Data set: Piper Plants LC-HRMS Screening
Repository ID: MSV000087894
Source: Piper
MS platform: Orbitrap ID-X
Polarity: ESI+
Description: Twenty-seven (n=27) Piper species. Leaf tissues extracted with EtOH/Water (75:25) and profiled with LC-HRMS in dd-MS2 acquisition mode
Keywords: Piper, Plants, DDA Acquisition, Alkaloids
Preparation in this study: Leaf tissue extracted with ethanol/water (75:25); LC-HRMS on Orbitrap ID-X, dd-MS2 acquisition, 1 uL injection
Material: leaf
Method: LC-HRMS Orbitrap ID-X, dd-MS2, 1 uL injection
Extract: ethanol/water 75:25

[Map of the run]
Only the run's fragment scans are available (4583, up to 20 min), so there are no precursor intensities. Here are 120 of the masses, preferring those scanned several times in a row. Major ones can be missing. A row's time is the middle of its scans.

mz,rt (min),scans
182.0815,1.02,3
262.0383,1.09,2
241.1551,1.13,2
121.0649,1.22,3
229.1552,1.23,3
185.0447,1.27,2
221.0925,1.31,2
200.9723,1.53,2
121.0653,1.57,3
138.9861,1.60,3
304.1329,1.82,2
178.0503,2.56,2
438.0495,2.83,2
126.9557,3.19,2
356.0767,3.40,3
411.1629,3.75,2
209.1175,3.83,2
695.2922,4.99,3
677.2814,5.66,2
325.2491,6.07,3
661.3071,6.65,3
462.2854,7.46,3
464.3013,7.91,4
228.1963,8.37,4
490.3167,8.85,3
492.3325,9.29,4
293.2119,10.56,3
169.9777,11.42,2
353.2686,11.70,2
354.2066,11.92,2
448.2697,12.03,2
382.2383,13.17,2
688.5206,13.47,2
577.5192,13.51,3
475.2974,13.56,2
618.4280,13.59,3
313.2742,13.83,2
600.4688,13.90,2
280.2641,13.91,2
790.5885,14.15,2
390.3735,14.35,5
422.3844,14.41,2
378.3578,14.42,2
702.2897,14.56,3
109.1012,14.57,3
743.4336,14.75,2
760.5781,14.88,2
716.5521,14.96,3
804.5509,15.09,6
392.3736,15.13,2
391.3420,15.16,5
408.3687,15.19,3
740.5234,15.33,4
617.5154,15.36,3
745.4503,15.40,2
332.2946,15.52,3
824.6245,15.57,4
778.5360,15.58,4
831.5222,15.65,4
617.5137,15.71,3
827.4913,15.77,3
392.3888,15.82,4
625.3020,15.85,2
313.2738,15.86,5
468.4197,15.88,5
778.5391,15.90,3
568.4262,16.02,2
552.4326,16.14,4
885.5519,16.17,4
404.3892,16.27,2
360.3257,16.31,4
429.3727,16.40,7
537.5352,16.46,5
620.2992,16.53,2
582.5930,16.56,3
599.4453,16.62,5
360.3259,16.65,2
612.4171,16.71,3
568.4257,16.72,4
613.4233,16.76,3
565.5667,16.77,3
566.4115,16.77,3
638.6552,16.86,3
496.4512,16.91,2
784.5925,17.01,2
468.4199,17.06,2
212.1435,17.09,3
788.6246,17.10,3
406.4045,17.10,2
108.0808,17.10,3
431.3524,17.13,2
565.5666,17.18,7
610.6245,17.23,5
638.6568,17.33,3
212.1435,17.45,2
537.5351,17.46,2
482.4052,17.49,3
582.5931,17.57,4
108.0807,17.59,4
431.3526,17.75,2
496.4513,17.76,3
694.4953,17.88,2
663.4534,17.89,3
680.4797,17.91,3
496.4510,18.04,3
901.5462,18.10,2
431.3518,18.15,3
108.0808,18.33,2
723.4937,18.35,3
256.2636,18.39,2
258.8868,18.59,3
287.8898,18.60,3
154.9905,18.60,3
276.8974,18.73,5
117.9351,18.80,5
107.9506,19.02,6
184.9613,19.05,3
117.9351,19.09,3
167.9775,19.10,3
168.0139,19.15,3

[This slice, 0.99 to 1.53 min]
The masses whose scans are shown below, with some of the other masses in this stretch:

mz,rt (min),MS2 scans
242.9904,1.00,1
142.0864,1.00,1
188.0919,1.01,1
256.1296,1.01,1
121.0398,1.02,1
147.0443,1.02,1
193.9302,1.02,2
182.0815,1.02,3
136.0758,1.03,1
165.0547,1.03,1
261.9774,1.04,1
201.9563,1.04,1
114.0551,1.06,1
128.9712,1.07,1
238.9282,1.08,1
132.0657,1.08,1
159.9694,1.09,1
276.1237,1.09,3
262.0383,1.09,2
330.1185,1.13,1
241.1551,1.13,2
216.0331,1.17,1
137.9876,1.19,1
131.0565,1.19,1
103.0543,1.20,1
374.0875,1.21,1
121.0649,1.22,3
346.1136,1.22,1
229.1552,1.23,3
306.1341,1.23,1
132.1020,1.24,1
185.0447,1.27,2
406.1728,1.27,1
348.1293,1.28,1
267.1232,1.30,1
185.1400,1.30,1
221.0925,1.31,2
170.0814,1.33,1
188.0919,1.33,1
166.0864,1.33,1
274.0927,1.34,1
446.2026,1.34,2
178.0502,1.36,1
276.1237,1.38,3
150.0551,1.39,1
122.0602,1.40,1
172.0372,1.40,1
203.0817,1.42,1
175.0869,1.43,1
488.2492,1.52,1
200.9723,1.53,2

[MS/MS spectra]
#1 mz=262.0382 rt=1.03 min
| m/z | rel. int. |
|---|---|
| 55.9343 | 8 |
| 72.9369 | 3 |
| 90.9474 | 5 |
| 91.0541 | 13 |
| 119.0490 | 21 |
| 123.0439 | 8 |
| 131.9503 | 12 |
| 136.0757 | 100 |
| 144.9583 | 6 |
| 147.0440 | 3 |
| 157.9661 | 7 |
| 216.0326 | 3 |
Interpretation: Tentatively tyrosine O-sulfate, NC(Cc1ccc(OS(=O)(=O)O)cc1)C(=O)O (C9H11NO6S, [M+H]+). Class: Carboxylic acids and derivatives.
Assigned peaks:
- m/z 91.0541 C7H7+ (C2H5NO6S lost)
- m/z 119.0490 C8H7O+ (CH5NO5S lost)
- m/z 123.0439 C7H7O2+ (C2H5NO4S lost)
- m/z 131.9503 C3O4S+•
- m/z 136.0757 C8H10NO+ (CH2O5S lost)
- m/z 144.9583 C4HO4S+ (C5H11NO2 lost)
Structure candidates for C9H11NO6S [M+H]+, most likely first:
- tyrosine O-sulfate, NC(Cc1ccc(OS(=O)(=O)O)cc1)C(=O)O (65%)
- other (35%)

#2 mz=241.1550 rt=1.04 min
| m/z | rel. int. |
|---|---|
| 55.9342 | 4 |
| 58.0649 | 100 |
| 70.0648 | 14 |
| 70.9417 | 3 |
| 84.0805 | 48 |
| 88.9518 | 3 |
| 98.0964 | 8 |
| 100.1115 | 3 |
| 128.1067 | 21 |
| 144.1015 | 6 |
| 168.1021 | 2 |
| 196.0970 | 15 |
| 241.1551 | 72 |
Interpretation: Composition C12H21N2O3+; not identified further. Class: Carboxylic acids and derivatives.
Assigned peaks:
- m/z 58.0649 C3H8N+ (C9H13NO3 lost)
- m/z 70.0648 C4H8N+ (C8H13NO3 lost)
- m/z 84.0805 C5H10N+ (C7H11NO3 lost)
- m/z 98.0964 C6H12N+ (C6H9NO3 lost)
- m/z 128.1067 C7H14NO+ (C5H7NO2 lost)
- m/z 144.1015 C7H14NO2+ (C5H7NO lost)
- m/z 196.0970 C10H14NO3+ (C2H7N lost)
- m/z 241.1551 precursor

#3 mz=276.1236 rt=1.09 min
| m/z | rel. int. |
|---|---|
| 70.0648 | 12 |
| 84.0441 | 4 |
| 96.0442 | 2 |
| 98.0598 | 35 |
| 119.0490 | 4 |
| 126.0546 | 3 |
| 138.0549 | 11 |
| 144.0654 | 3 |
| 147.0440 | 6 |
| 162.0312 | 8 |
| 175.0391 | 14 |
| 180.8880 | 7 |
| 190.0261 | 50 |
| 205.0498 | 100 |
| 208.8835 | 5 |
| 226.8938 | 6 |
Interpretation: Likely formula C15H17NO4 ([M+H]+, ion C15H18NO4+).
Assigned peaks:
- m/z 70.0648 C4H8N+
- m/z 84.0441 C4H6NO+ (C11H12O3 lost)
- m/z 98.0598 C5H8NO+ (C10H10O3 lost)
- m/z 119.0490 C8H7O+ (C7H11NO3 lost)
- m/z 138.0549 C7H8NO2+ (C8H10O2 lost)
- m/z 147.0440 C9H7O2+ (C6H11NO2 lost)
- m/z 175.0391 C10H7O3+ (C5H11NO lost)
- m/z 190.0261 C10H6O4+•
- m/z 205.0498 C11H9O4+ (C4H9N lost)
Structure candidates for C15H17NO4 [M+H]+, most likely first:
- COc1cc2c(cc1C=CC(=O)N1CCCC1)OCO2 (49%)
- COc1cc(C=CC(=O)N2CCCC2)cc2c1OCO2 (5%)
- other (46%)

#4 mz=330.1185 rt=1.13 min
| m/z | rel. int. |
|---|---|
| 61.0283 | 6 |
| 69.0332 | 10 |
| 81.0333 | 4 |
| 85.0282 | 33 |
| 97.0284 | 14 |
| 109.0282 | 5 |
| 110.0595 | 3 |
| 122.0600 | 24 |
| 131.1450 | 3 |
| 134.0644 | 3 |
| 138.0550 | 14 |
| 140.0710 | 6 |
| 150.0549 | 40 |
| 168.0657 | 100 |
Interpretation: Composition C14H20NO8+; not identified further.
Assigned peaks:
- m/z 61.0283 C2H5O2+
- m/z 69.0332 C4H5O+
- m/z 85.0282 C4H5O2+
- m/z 97.0284 C5H5O2+
- m/z 109.0282 C6H5O2+
- m/z 122.0600 C7H8NO+
- m/z 138.0550 C7H8NO2+ (C7H12O6 lost)
- m/z 140.0710 C7H10NO2+ (C7H10O6 lost)
- m/z 150.0549 C8H8NO2+ (C6H12O6 lost)
- m/z 168.0657 C8H10NO3+ (C6H10O5 lost)

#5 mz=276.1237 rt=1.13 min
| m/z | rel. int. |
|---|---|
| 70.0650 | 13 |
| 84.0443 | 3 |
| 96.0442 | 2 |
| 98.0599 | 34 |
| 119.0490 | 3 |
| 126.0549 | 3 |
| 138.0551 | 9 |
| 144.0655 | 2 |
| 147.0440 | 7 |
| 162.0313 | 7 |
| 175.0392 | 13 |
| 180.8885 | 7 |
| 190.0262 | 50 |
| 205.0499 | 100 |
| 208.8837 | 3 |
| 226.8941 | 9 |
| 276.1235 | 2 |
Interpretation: Likely formula C15H17NO4 ([M+H]+, ion C15H18NO4+).
Assigned peaks:
- m/z 70.0650 C4H8N+
- m/z 98.0599 C5H8NO+ (C10H10O3 lost)
- m/z 138.0551 C7H8NO2+ (C8H10O2 lost)
- m/z 147.0440 C9H7O2+ (C6H11NO2 lost)
- m/z 175.0392 C10H7O3+ (C5H11NO lost)
- m/z 190.0262 C10H6O4+•
- m/z 205.0499 C11H9O4+ (C4H9N lost)
- m/z 276.1235 precursor
Structure candidates for C15H17NO4 [M+H]+, most likely first:
- COc1cc2c(cc1C=CC(=O)N1CCCC1)OCO2 (49%)
- COc1cc(C=CC(=O)N2CCCC2)cc2c1OCO2 (5%)
- other (46%)

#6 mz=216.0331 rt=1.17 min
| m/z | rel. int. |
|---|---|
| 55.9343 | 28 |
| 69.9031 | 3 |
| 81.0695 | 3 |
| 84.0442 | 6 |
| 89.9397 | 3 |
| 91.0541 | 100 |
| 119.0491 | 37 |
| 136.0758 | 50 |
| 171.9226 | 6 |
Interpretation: Composition C8H10NO4S+; not identified further.
Assigned peaks:
- m/z 84.0442 C4H6NO+ (C4H4O3S lost)
- m/z 91.0541 C7H7+ (CH3NO4S lost)
- m/z 119.0491 C8H7O+ (H3NO3S lost)
- m/z 136.0758 C8H10NO+ (SO3 lost)
Structure candidates for C8H11NO5S [M+H-H2O]+, most likely first:
- [4-(2-amino-1-hydroxyethyl)phenyl] hydrogen sulfate, NCC(O)c1ccc(OS(=O)(=O)O)cc1 (21%)
- [3-(2-amino-1-hydroxyethyl)phenyl] hydrogen sulfate, NCC(O)c1cccc(OS(=O)(=O)O)c1 (20%)
- other (59%)

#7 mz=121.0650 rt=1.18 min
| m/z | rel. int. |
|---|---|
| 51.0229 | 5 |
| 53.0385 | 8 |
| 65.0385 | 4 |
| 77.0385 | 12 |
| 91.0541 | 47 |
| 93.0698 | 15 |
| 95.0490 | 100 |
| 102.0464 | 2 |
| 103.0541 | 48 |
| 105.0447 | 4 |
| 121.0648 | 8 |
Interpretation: Composition C8H9O+; not identified further. Possibly formed in the source.
Assigned peaks:
- m/z 51.0229 C4H3+ (C4H6O lost)
- m/z 53.0385 C4H5+ (C4H4O lost)
- m/z 77.0385 C6H5+ (C2H4O lost)
- m/z 91.0541 C7H7+ (CH2O lost)
- m/z 93.0698 C7H9+ (CO lost)
- m/z 95.0490 C6H7O+ (C2H2 lost)
- m/z 103.0541 C8H7+ (H2O lost)
- m/z 121.0648 precursor

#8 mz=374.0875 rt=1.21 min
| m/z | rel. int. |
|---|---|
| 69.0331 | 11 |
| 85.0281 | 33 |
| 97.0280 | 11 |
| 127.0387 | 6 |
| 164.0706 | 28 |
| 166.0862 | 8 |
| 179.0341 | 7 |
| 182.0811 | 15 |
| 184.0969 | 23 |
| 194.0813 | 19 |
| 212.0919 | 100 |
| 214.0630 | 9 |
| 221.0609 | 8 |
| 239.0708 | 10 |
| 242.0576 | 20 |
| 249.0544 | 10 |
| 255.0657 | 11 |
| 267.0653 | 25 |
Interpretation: Formula only (level 4): ion C18H16NO8+; adduct uncertain.
Assigned peaks:
- m/z 69.0331 C4H5O+
- m/z 85.0281 C4H5O2+
- m/z 97.0280 C5H5O2+
- m/z 127.0387 C6H7O3+
- m/z 164.0706 C9H10NO2+
- m/z 179.0341 C9H7O4+ (C9H9NO4 lost)
- m/z 194.0813 C10H12NO3+ (C8H4O5 lost)
- m/z 239.0708 C15H11O3+ (C3H5NO5 lost)
- m/z 242.0576 C14H10O4+•
- m/z 249.0544 C16H9O3+ (C2H7NO5 lost)
- m/z 255.0657 C15H11O4+ (C3H5NO4 lost)
- m/z 267.0653 C16H11O4+ (C2H5NO4 lost)

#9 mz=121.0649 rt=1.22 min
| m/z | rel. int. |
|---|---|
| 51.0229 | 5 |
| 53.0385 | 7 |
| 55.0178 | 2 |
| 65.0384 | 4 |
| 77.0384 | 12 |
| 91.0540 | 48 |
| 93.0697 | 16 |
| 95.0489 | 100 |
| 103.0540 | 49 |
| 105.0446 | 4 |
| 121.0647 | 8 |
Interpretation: Composition C8H9O+; not identified further. Possibly formed in the source.
Assigned peaks:
- m/z 51.0229 C4H3+ (C4H6O lost)
- m/z 53.0385 C4H5+ (C4H4O lost)
- m/z 65.0384 C5H5+ (C3H4O lost)
- m/z 77.0384 C6H5+ (C2H4O lost)
- m/z 91.0540 C7H7+ (CH2O lost)
- m/z 93.0697 C7H9+ (CO lost)
- m/z 95.0489 C6H7O+ (C2H2 lost)
- m/z 103.0540 C8H7+ (H2O lost)
- m/z 121.0647 precursor

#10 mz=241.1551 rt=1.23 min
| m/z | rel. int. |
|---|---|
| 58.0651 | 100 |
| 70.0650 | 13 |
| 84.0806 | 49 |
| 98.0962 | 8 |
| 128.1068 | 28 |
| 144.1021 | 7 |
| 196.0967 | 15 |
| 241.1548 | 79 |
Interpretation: Composition C12H21N2O3+; not identified further. Class: Carboxylic acids and derivatives.
Assigned peaks:
- m/z 58.0651 C3H8N+ (C9H13NO3 lost)
- m/z 70.0650 C4H8N+ (C8H13NO3 lost)
- m/z 84.0806 C5H10N+ (C7H11NO3 lost)
- m/z 98.0962 C6H12N+ (C6H9NO3 lost)
- m/z 128.1068 C7H14NO+ (C5H7NO2 lost)
- m/z 144.1021 C7H14NO2+ (C5H7NO lost)
- m/z 196.0967 C10H14NO3+ (C2H7N lost)
- m/z 241.1548 precursor

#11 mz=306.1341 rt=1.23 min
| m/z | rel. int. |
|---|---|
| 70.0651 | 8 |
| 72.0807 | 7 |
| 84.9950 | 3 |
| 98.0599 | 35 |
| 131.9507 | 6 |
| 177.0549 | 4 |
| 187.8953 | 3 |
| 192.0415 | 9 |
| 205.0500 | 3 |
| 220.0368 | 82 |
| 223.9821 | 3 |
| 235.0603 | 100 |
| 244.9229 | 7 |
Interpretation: Composition C16H20NO5+; not identified further.
Assigned peaks:
- m/z 70.0651 C4H8N+
- m/z 72.0807 C4H10N+
- m/z 98.0599 C5H8NO+
- m/z 177.0549 C10H9O3+ (C6H11NO2 lost)
- m/z 220.0368 C11H8O5+•
- m/z 235.0603 C12H11O5+ (C4H9N lost)

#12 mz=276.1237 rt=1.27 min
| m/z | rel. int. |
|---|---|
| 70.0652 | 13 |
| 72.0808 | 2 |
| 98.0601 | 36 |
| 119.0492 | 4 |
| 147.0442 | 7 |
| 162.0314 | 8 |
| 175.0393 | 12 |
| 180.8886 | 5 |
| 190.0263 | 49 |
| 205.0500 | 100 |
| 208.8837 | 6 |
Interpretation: Likely formula C15H17NO4 ([M+H]+, ion C15H18NO4+).
Assigned peaks:
- m/z 70.0652 C4H8N+
- m/z 98.0601 C5H8NO+ (C10H10O3 lost)
- m/z 147.0442 C9H7O2+ (C6H11NO2 lost)
- m/z 175.0393 C10H7O3+ (C5H11NO lost)
- m/z 190.0263 C10H6O4+•
- m/z 205.0500 C11H9O4+ (C4H9N lost)
Structure candidates for C15H17NO4 [M+H]+, most likely first:
- COc1cc2c(cc1C=CC(=O)N1CCCC1)OCO2 (49%)
- COc1cc(C=CC(=O)N2CCCC2)cc2c1OCO2 (5%)
- other (46%)

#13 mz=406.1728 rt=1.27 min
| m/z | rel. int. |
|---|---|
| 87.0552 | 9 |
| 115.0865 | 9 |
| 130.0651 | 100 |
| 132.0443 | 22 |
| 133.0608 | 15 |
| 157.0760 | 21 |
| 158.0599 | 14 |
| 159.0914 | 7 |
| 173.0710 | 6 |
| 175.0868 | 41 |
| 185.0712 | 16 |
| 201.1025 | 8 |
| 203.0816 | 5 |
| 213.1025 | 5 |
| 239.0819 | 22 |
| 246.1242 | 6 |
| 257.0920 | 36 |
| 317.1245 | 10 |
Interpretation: Tentative composition C18H24N5O6+.
Assigned peaks:
- m/z 87.0552 C3H7N2O+
- m/z 115.0865 C5H11N2O+
- m/z 130.0651 C9H8N+
- m/z 132.0443 C8H6NO+
- m/z 133.0608 C4H9N2O3+
- m/z 157.0760 C10H9N2+
- m/z 158.0599 C10H8NO+
- m/z 159.0914 C10H11N2+
- m/z 173.0710 C10H9N2O+
- m/z 175.0868 C10H11N2O+
- m/z 185.0712 C11H9N2O+
- m/z 201.1025 C12H13N2O+
- m/z 203.0816 C11H11N2O2+
- m/z 213.1025 C13H13N2O+ (C5H11N3O5 lost)
- m/z 239.0819 C14H11N2O2+ (C4H13N3O4 lost)
- m/z 246.1242 C13H16N3O2+ (C5H8N2O4 lost)
- m/z 257.0920 C14H13N2O3+ (C4H11N3O3 lost)
- m/z 317.1245 C15H17N4O4+ (C3H7NO2 lost)
Structure candidates for C18H23N5O6 [M+H]+, most likely first:
- NC(=O)CC(NC(=O)C(CO)NC(=O)C(N)Cc1c[nH]c2ccccc12)C(=O)O (9%)
- CC(NC(=O)C(N)Cc1c[nH]c2ccc(O)cc12)C(=O)NC(CC(=O)O)C(N)=O (in silico) (4%)
- other (87%)

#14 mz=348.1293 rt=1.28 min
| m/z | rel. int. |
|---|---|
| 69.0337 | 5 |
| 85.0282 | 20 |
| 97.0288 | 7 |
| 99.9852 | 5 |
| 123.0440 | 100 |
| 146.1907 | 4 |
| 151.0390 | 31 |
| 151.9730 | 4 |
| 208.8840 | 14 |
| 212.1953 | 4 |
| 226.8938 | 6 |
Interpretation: Likely formula C14H18O9 ([M+NH4]+, ion C14H22NO9+). Class: Organooxygen compounds.
Assigned peaks:
- m/z 69.0337 C4H5O+
- m/z 85.0282 C4H5O2+
- m/z 97.0288 C5H5O2+
- m/z 123.0440 C7H7O2+
- m/z 151.0390 C8H7O3+ (C6H15NO6 lost)
Structure candidates for C14H18O9 [M+NH4]+, most likely first:
- O=C(O)Cc1ccc(O)c(OC2OC(CO)C(O)C(O)C2O)c1 (9%)
- O=C(O)Cc1ccc(O)cc1OC1OC(CO)C(O)C(O)C1O (9%)
- Phenylacetic acid + 2O, O-Hex, O=C(O)Cc1cc(O)ccc1OC1OC(CO)C(O)C(O)C1O (5%)
- O=C(O)Cc1ccc(OC2OC(CO)C(O)C(O)C2O)c(O)c1 (in silico) (5%)
- other (72%)

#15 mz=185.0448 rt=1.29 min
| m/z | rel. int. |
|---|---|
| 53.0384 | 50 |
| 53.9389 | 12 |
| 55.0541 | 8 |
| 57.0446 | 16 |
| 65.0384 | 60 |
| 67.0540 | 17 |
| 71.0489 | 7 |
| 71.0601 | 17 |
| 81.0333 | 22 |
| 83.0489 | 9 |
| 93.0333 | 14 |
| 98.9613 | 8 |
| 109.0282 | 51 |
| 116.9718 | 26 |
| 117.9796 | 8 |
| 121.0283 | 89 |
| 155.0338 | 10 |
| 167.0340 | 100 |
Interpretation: Likely formula C8H8O5 ([M+H]+, ion C8H9O5+).
Assigned peaks:
- m/z 53.0384 C4H5+ (C4H4O5 lost)
- m/z 55.0541 C4H7+ (C4H2O5 lost)
- m/z 65.0384 C5H5+ (C3H4O5 lost)
- m/z 67.0540 C5H7+ (C3H2O5 lost)
- m/z 71.0489 C4H7O+ (C4H2O4 lost)
- m/z 81.0333 C5H5O+ (C3H4O4 lost)
- m/z 83.0489 C5H7O+ (C3H2O4 lost)
- m/z 93.0333 C6H5O+ (C2H4O4 lost)
- m/z 109.0282 C6H5O2+ (C2H4O3 lost)
- m/z 121.0283 C7H5O2+ (CH2O2 + H2O lost)
- m/z 155.0338 C7H7O4+ (CH2O lost)
- m/z 167.0340 C8H7O4+ (H2O lost)

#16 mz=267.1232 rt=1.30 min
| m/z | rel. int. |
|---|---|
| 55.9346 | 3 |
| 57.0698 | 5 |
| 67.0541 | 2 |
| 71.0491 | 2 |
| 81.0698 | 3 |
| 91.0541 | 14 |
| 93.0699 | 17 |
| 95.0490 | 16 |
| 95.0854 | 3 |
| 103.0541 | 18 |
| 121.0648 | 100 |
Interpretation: Likely formula C14H18O5 ([M+H]+, ion C14H19O5+). Class: Phenols.
Assigned peaks:
- m/z 57.0698 C4H9+
- m/z 91.0541 C7H7+ (C7H12O5 lost)
- m/z 93.0699 C7H9+ (C7H10O5 lost)
- m/z 95.0490 C6H7O+ (C8H12O4 lost)
- m/z 103.0541 C8H7+ (C6H12O5 lost)
- m/z 121.0648 C8H9O+ (C6H10O4 lost)
Structure candidates for C14H18O5 [M+H]+, most likely first:
- Trichodenol B, CC(O)C(=O)CCC(=O)OCCc1ccc(O)cc1 (38%)
- O=C(O)CCCCC(=O)OCCc1ccc(O)cc1 (in silico) (4%)
- other (58%)

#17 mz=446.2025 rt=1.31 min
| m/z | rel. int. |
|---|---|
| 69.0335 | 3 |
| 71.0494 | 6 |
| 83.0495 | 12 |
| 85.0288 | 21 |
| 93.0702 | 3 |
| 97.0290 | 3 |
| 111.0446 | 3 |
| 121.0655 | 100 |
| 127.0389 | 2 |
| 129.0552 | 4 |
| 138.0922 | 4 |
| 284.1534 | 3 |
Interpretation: Composition C20H32NO10+; not identified further. Class: Benzene and substituted derivatives.
Assigned peaks:
- m/z 71.0494 C4H7O+
- m/z 83.0495 C5H7O+
- m/z 85.0288 C4H5O2+
- m/z 121.0655 C8H9O+

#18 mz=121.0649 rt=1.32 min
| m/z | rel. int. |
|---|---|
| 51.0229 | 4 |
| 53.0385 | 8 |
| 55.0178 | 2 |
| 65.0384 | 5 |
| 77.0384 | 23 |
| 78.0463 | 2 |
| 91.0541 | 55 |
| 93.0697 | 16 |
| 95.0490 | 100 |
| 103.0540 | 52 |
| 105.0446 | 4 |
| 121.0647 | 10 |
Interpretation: Composition C8H9O+; not identified further.
Assigned peaks:
- m/z 51.0229 C4H3+ (C4H6O lost)
- m/z 53.0385 C4H5+ (C4H4O lost)
- m/z 65.0384 C5H5+ (C3H4O lost)
- m/z 77.0384 C6H5+ (C2H4O lost)
- m/z 91.0541 C7H7+ (CH2O lost)
- m/z 93.0697 C7H9+ (CO lost)
- m/z 95.0490 C6H7O+ (C2H2 lost)
- m/z 103.0540 C8H7+ (H2O lost)
- m/z 121.0647 precursor

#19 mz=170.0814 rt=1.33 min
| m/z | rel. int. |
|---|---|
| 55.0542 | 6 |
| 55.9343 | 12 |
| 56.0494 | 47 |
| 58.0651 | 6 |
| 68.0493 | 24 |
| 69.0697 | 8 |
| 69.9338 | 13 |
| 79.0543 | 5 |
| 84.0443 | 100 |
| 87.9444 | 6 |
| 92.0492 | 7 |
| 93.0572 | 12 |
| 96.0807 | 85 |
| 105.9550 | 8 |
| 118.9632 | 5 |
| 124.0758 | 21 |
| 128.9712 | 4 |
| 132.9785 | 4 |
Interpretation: Composition C8H12NO3+; not identified further.
Assigned peaks:
- m/z 55.0542 C4H7+ (C4H5NO3 lost)
- m/z 56.0494 C3H6N+ (C5H6O3 lost)
- m/z 58.0651 C3H8N+ (C5H4O3 lost)
- m/z 68.0493 C4H6N+ (C4H6O3 lost)
- m/z 69.0697 C5H9+ (C3H3NO3 lost)
- m/z 79.0543 C6H7+ (C2H5NO3 lost)
- m/z 84.0443 C4H6NO+ (C4H6O2 lost)
- m/z 92.0492 C6H6N+ (C2H6O3 lost)
- m/z 93.0572 C6H7N+•
- m/z 96.0807 C6H10N+ (C2H2O3 lost)
- m/z 124.0758 C7H10NO+ (CH2O2 lost)
Structure candidates for C8H11NO3 [M+H]+, most likely first:
- prop-2-enyl (2S)-5-oxopyrrolidine-2-carboxylate, C=CCOC(=O)C1CCC(=O)N1 (10%)
- 1-cyclopropyl-5-oxopyrrolidine-2-carboxylic acid, O=C(O)C1CCC(=O)N1C1CC1 (8%)
- other (82%)

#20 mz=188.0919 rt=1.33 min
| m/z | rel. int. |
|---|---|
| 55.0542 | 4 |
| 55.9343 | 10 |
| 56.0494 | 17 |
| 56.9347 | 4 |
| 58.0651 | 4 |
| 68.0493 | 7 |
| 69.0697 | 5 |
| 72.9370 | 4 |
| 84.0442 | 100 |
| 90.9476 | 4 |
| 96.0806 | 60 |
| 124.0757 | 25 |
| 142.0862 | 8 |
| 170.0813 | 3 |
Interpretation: Likely formula C8H13NO4 ([M+H]+, ion C8H14NO4+). Class: Carboxylic acids and derivatives.
Assigned peaks:
- m/z 55.0542 C4H7+ (C4H7NO4 lost)
- m/z 56.0494 C3H6N+ (C5H8O4 lost)
- m/z 68.0493 C4H6N+ (C4H8O4 lost)
- m/z 69.0697 C5H9+ (C3H5NO4 lost)
- m/z 84.0442 C4H6NO+ (C4H8O3 lost)
- m/z 96.0806 C6H10N+ (C2H4O4 lost)
- m/z 124.0757 C7H10NO+ (CH2O2 + H2O lost)
- m/z 142.0862 C7H12NO2+ (CH2O2 lost)
Structure candidates for C8H13NO4 [M+H]+, most likely first:
- 1-(2-hydroxypropyl)-5-oxopyrrolidine-2-carboxylic acid, CC(O)CN1C(=O)CCC1C(=O)O (30%)
- 2-(cyclopropylamino)pentanedioic acid, O=C(O)CCC(NC1CC1)C(=O)O (15%)
- 2-(prop-2-enylamino)pentanedioic acid, C=CCNC(CCC(=O)O)C(=O)O (12%)
- other (43%)

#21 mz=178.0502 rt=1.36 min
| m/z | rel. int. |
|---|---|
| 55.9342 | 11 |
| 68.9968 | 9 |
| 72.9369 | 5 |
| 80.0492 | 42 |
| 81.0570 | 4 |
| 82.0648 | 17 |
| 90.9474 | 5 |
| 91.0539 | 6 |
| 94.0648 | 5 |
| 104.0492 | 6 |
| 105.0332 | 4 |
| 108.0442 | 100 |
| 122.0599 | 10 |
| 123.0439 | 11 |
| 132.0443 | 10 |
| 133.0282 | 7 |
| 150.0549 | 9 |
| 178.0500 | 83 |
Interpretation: Likely formula C9H7NO3 ([M+H]+, ion C9H8NO3+).
Assigned peaks:
- m/z 68.9968 C3HO2+ (C6H7NO lost)
- m/z 80.0492 C5H6N+ (C4H2O3 lost)
- m/z 91.0539 C7H7+ (C2HNO3 lost)
- m/z 94.0648 C6H8N+ (C3O3 lost)
- m/z 104.0492 C7H6N+ (C2H2O3 lost)
- m/z 108.0442 C6H6NO+ (C3H2O2 lost)
- m/z 122.0599 C7H8NO+ (C2O2 lost)
- m/z 123.0439 C7H7O2+ (C2HNO lost)
- m/z 132.0443 C8H6NO+ (CH2O2 lost)
- m/z 133.0282 C8H5O2+ (CH3NO lost)
- m/z 150.0549 C8H8NO2+ (CO lost)
- m/z 178.0500 precursor
Structure candidates for C9H7NO3 [M+H]+, most likely first:
- 5,7-dihydroxy-1H-quinolin-4-one, O=c1cc[nH]c2cc(O)cc(O)c12 (6%)
- 6,8-dihydroxy-4H-isoquinolin-1-one, O=C1N=CCc2cc(O)cc(O)c21 (4%)
- other (90%)

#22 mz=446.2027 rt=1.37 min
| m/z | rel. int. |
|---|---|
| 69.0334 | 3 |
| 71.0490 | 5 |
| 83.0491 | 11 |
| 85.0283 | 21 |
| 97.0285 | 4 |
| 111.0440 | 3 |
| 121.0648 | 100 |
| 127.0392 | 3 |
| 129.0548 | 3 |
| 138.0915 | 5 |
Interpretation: Composition C20H32NO10+; not identified further. Class: Benzene and substituted derivatives.
Assigned peaks:
- m/z 71.0490 C4H7O+
- m/z 83.0491 C5H7O+
- m/z 85.0283 C4H5O2+
- m/z 121.0648 C8H9O+
- m/z 138.0915 C8H12NO+

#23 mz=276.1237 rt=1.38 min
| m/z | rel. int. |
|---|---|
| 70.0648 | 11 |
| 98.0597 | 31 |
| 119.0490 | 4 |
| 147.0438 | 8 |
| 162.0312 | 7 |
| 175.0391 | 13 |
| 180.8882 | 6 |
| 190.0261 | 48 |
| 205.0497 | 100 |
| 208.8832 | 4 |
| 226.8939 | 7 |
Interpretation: Likely formula C15H17NO4 ([M+H]+, ion C15H18NO4+).
Assigned peaks:
- m/z 70.0648 C4H8N+
- m/z 98.0597 C5H8NO+ (C10H10O3 lost)
- m/z 147.0438 C9H7O2+ (C6H11NO2 lost)
- m/z 175.0391 C10H7O3+ (C5H11NO lost)
- m/z 190.0261 C10H6O4+•
- m/z 205.0497 C11H9O4+ (C4H9N lost)
Structure candidates for C15H17NO4 [M+H]+, most likely first:
- COc1cc2c(cc1C=CC(=O)N1CCCC1)OCO2 (49%)
- COc1cc(C=CC(=O)N2CCCC2)cc2c1OCO2 (5%)
- other (46%)

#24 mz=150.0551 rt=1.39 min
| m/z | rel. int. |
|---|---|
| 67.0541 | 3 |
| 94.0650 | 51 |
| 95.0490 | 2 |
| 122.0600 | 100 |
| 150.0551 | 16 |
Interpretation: Composition C8H8NO2+; not identified further. Class: Pyridines and derivatives.
Assigned peaks:
- m/z 94.0650 C6H8N+ (C2O2 lost)
- m/z 122.0600 C7H8NO+ (CO lost)
- m/z 150.0551 precursor

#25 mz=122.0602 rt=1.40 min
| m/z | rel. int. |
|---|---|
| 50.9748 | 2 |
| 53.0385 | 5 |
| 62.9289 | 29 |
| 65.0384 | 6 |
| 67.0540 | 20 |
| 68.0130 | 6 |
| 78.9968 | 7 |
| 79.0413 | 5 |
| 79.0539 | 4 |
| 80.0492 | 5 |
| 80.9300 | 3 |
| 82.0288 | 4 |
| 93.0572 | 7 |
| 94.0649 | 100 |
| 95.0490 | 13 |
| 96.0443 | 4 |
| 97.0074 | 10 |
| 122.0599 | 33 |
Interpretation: Composition C7H8NO+; not identified further.
Assigned peaks:
- m/z 53.0385 C4H5+ (C3H3NO lost)
- m/z 65.0384 C5H5+ (C2H3NO lost)
- m/z 67.0540 C5H7+ (C2HNO lost)
- m/z 68.0130 C3H2NO+ (C4H6 lost)
- m/z 79.0539 C6H7+ (HNCO lost)
- m/z 80.0492 C5H6N+ (C2H2O lost)
- m/z 94.0649 C6H8N+ (CO lost)
- m/z 95.0490 C6H7O+ (HCN lost)
- m/z 96.0443 C5H6NO+ (C2H2 lost)
- m/z 122.0599 precursor

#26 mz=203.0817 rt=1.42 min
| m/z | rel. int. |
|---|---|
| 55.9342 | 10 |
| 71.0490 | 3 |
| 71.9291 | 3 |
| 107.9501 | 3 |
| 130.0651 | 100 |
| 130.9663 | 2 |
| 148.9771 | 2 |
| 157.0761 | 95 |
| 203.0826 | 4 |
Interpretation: Composition C11H11N2O2+; not identified further.
Assigned peaks:
- m/z 130.0651 C9H8N+ (C2H3NO2 lost)
- m/z 157.0761 C10H9N2+ (CH2O2 lost)
- m/z 203.0826 precursor
Structure candidates for C11H10N2O2 [M+H]+, most likely first:
- Imino-tryptophan, N=C(Cc1c[nH]c2ccccc12)C(=O)O (11%)
- other (89%)

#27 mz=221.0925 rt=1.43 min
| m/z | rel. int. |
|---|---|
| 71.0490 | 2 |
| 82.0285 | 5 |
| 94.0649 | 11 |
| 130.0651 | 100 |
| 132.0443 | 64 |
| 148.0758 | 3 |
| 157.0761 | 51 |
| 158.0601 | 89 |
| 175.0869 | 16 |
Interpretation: Likely formula C11H12N2O3 ([M+H]+, ion C11H13N2O3+). Class: Indoles and derivatives.
Assigned peaks:
- m/z 82.0285 C4H4NO+ (C7H9NO2 lost)
- m/z 94.0649 C6H8N+ (C5H5NO3 lost)
- m/z 130.0651 C9H8N+ (C2H5NO3 lost)
- m/z 132.0443 C8H6NO+ (C3H7NO2 lost)
- m/z 157.0761 C10H9N2+ (CH2O2 + H2O lost)
- m/z 158.0601 C10H8NO+ (CH5NO2 lost)
- m/z 175.0869 C10H11N2O+ (CH2O2 lost)
Structure candidates for C11H12N2O3 [M+H]+, most likely first:
- Oxindolylalanine, NC(CC1C(=O)Nc2ccccc21)C(=O)O (39%)
- 2-amino-3-(3-hydroxyindol-3-yl)propanoic acid, NC(CC1(O)C=Nc2ccccc21)C(=O)O (5%)
- 2-(3-amino-2-oxo-3,4-dihydro-1H-quinolin-4-yl)acetic acid, NC1C(=O)Nc2ccccc2C1CC(=O)O (4%)
- NC1CC2(O)C(O)c3ccccc3N2C1=O (in silico) (3%)
- other (49%)

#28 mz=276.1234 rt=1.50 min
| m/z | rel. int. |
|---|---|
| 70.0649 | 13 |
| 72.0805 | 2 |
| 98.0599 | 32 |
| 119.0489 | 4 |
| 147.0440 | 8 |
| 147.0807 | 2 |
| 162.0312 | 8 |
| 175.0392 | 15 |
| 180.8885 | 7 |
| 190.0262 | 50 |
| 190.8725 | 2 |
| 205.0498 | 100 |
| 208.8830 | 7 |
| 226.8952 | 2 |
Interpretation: Likely formula C15H17NO4 ([M+H]+, ion C15H18NO4+).
Assigned peaks:
- m/z 70.0649 C4H8N+
- m/z 98.0599 C5H8NO+ (C10H10O3 lost)
- m/z 147.0440 C9H7O2+ (C6H11NO2 lost)
- m/z 175.0392 C10H7O3+ (C5H11NO lost)
- m/z 190.0262 C10H6O4+•
- m/z 205.0498 C11H9O4+ (C4H9N lost)
Structure candidates for C15H17NO4 [M+H]+, most likely first:
- COc1cc2c(cc1C=CC(=O)N1CCCC1)OCO2 (49%)
- COc1cc(C=CC(=O)N2CCCC2)cc2c1OCO2 (5%)
- other (46%)

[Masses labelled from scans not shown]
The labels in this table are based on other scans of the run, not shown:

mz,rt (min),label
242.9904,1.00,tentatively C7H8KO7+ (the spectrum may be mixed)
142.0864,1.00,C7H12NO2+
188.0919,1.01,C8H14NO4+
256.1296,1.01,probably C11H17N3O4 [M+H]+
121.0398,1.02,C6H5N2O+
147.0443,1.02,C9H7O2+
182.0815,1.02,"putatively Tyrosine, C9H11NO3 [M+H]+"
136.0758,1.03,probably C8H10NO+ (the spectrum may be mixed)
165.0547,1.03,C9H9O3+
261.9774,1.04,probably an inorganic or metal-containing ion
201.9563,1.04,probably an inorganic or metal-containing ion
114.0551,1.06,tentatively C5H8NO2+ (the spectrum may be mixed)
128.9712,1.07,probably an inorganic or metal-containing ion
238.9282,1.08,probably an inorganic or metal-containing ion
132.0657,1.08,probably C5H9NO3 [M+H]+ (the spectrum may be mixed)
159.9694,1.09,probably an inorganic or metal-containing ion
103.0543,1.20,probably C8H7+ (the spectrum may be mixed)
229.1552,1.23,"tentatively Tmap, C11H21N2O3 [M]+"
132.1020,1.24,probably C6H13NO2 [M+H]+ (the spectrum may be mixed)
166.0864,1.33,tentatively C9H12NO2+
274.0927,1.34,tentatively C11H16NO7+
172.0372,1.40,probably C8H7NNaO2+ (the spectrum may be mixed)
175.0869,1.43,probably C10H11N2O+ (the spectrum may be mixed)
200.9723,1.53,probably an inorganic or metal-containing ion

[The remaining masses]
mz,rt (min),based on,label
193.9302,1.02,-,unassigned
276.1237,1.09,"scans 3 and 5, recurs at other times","probably C15H17NO4 [M+H]+ (perhaps background, or a peak's tail)"
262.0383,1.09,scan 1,"tentatively tyrosine O-sulfate, C9H11NO6S [M+H]+"
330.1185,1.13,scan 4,C14H20NO8+
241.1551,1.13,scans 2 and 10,C12H21N2O3+
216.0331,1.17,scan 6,C8H10NO4S+
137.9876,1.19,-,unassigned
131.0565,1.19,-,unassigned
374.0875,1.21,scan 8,C18H16NO8+
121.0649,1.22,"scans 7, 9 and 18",C8H9O+
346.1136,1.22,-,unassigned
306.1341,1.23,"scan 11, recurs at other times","C16H20NO5+ (perhaps background, or a peak's tail)"
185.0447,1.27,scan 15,probably C8H8O5 [M+H]+
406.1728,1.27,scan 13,tentatively C18H24N5O6+
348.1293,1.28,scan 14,probably C14H18O9 [M+NH4]+
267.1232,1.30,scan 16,probably C14H18O5 [M+H]+
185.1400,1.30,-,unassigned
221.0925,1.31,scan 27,probably C11H12N2O3 [M+H]+
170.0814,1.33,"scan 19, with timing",probably [M+H-H2O]+ of the molecule that gives 188.0919 (C8H13NO4)
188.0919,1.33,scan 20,probably C8H13NO4 [M+H]+
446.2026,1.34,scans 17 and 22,C20H32NO10+
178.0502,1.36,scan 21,probably C9H7NO3 [M+H]+
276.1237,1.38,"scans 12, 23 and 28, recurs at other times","probably C15H17NO4 [M+H]+ (perhaps background, or a peak's tail)"
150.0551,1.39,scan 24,C8H8NO2+
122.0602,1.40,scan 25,C7H8NO+
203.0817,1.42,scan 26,C11H11N2O2+
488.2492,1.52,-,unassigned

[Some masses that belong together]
- At 1.33 min, 2 masses probably come from one molecule, C8H13NO4: 188.0919 [M+H]+ and 170.0814 [M+H-H2O]+.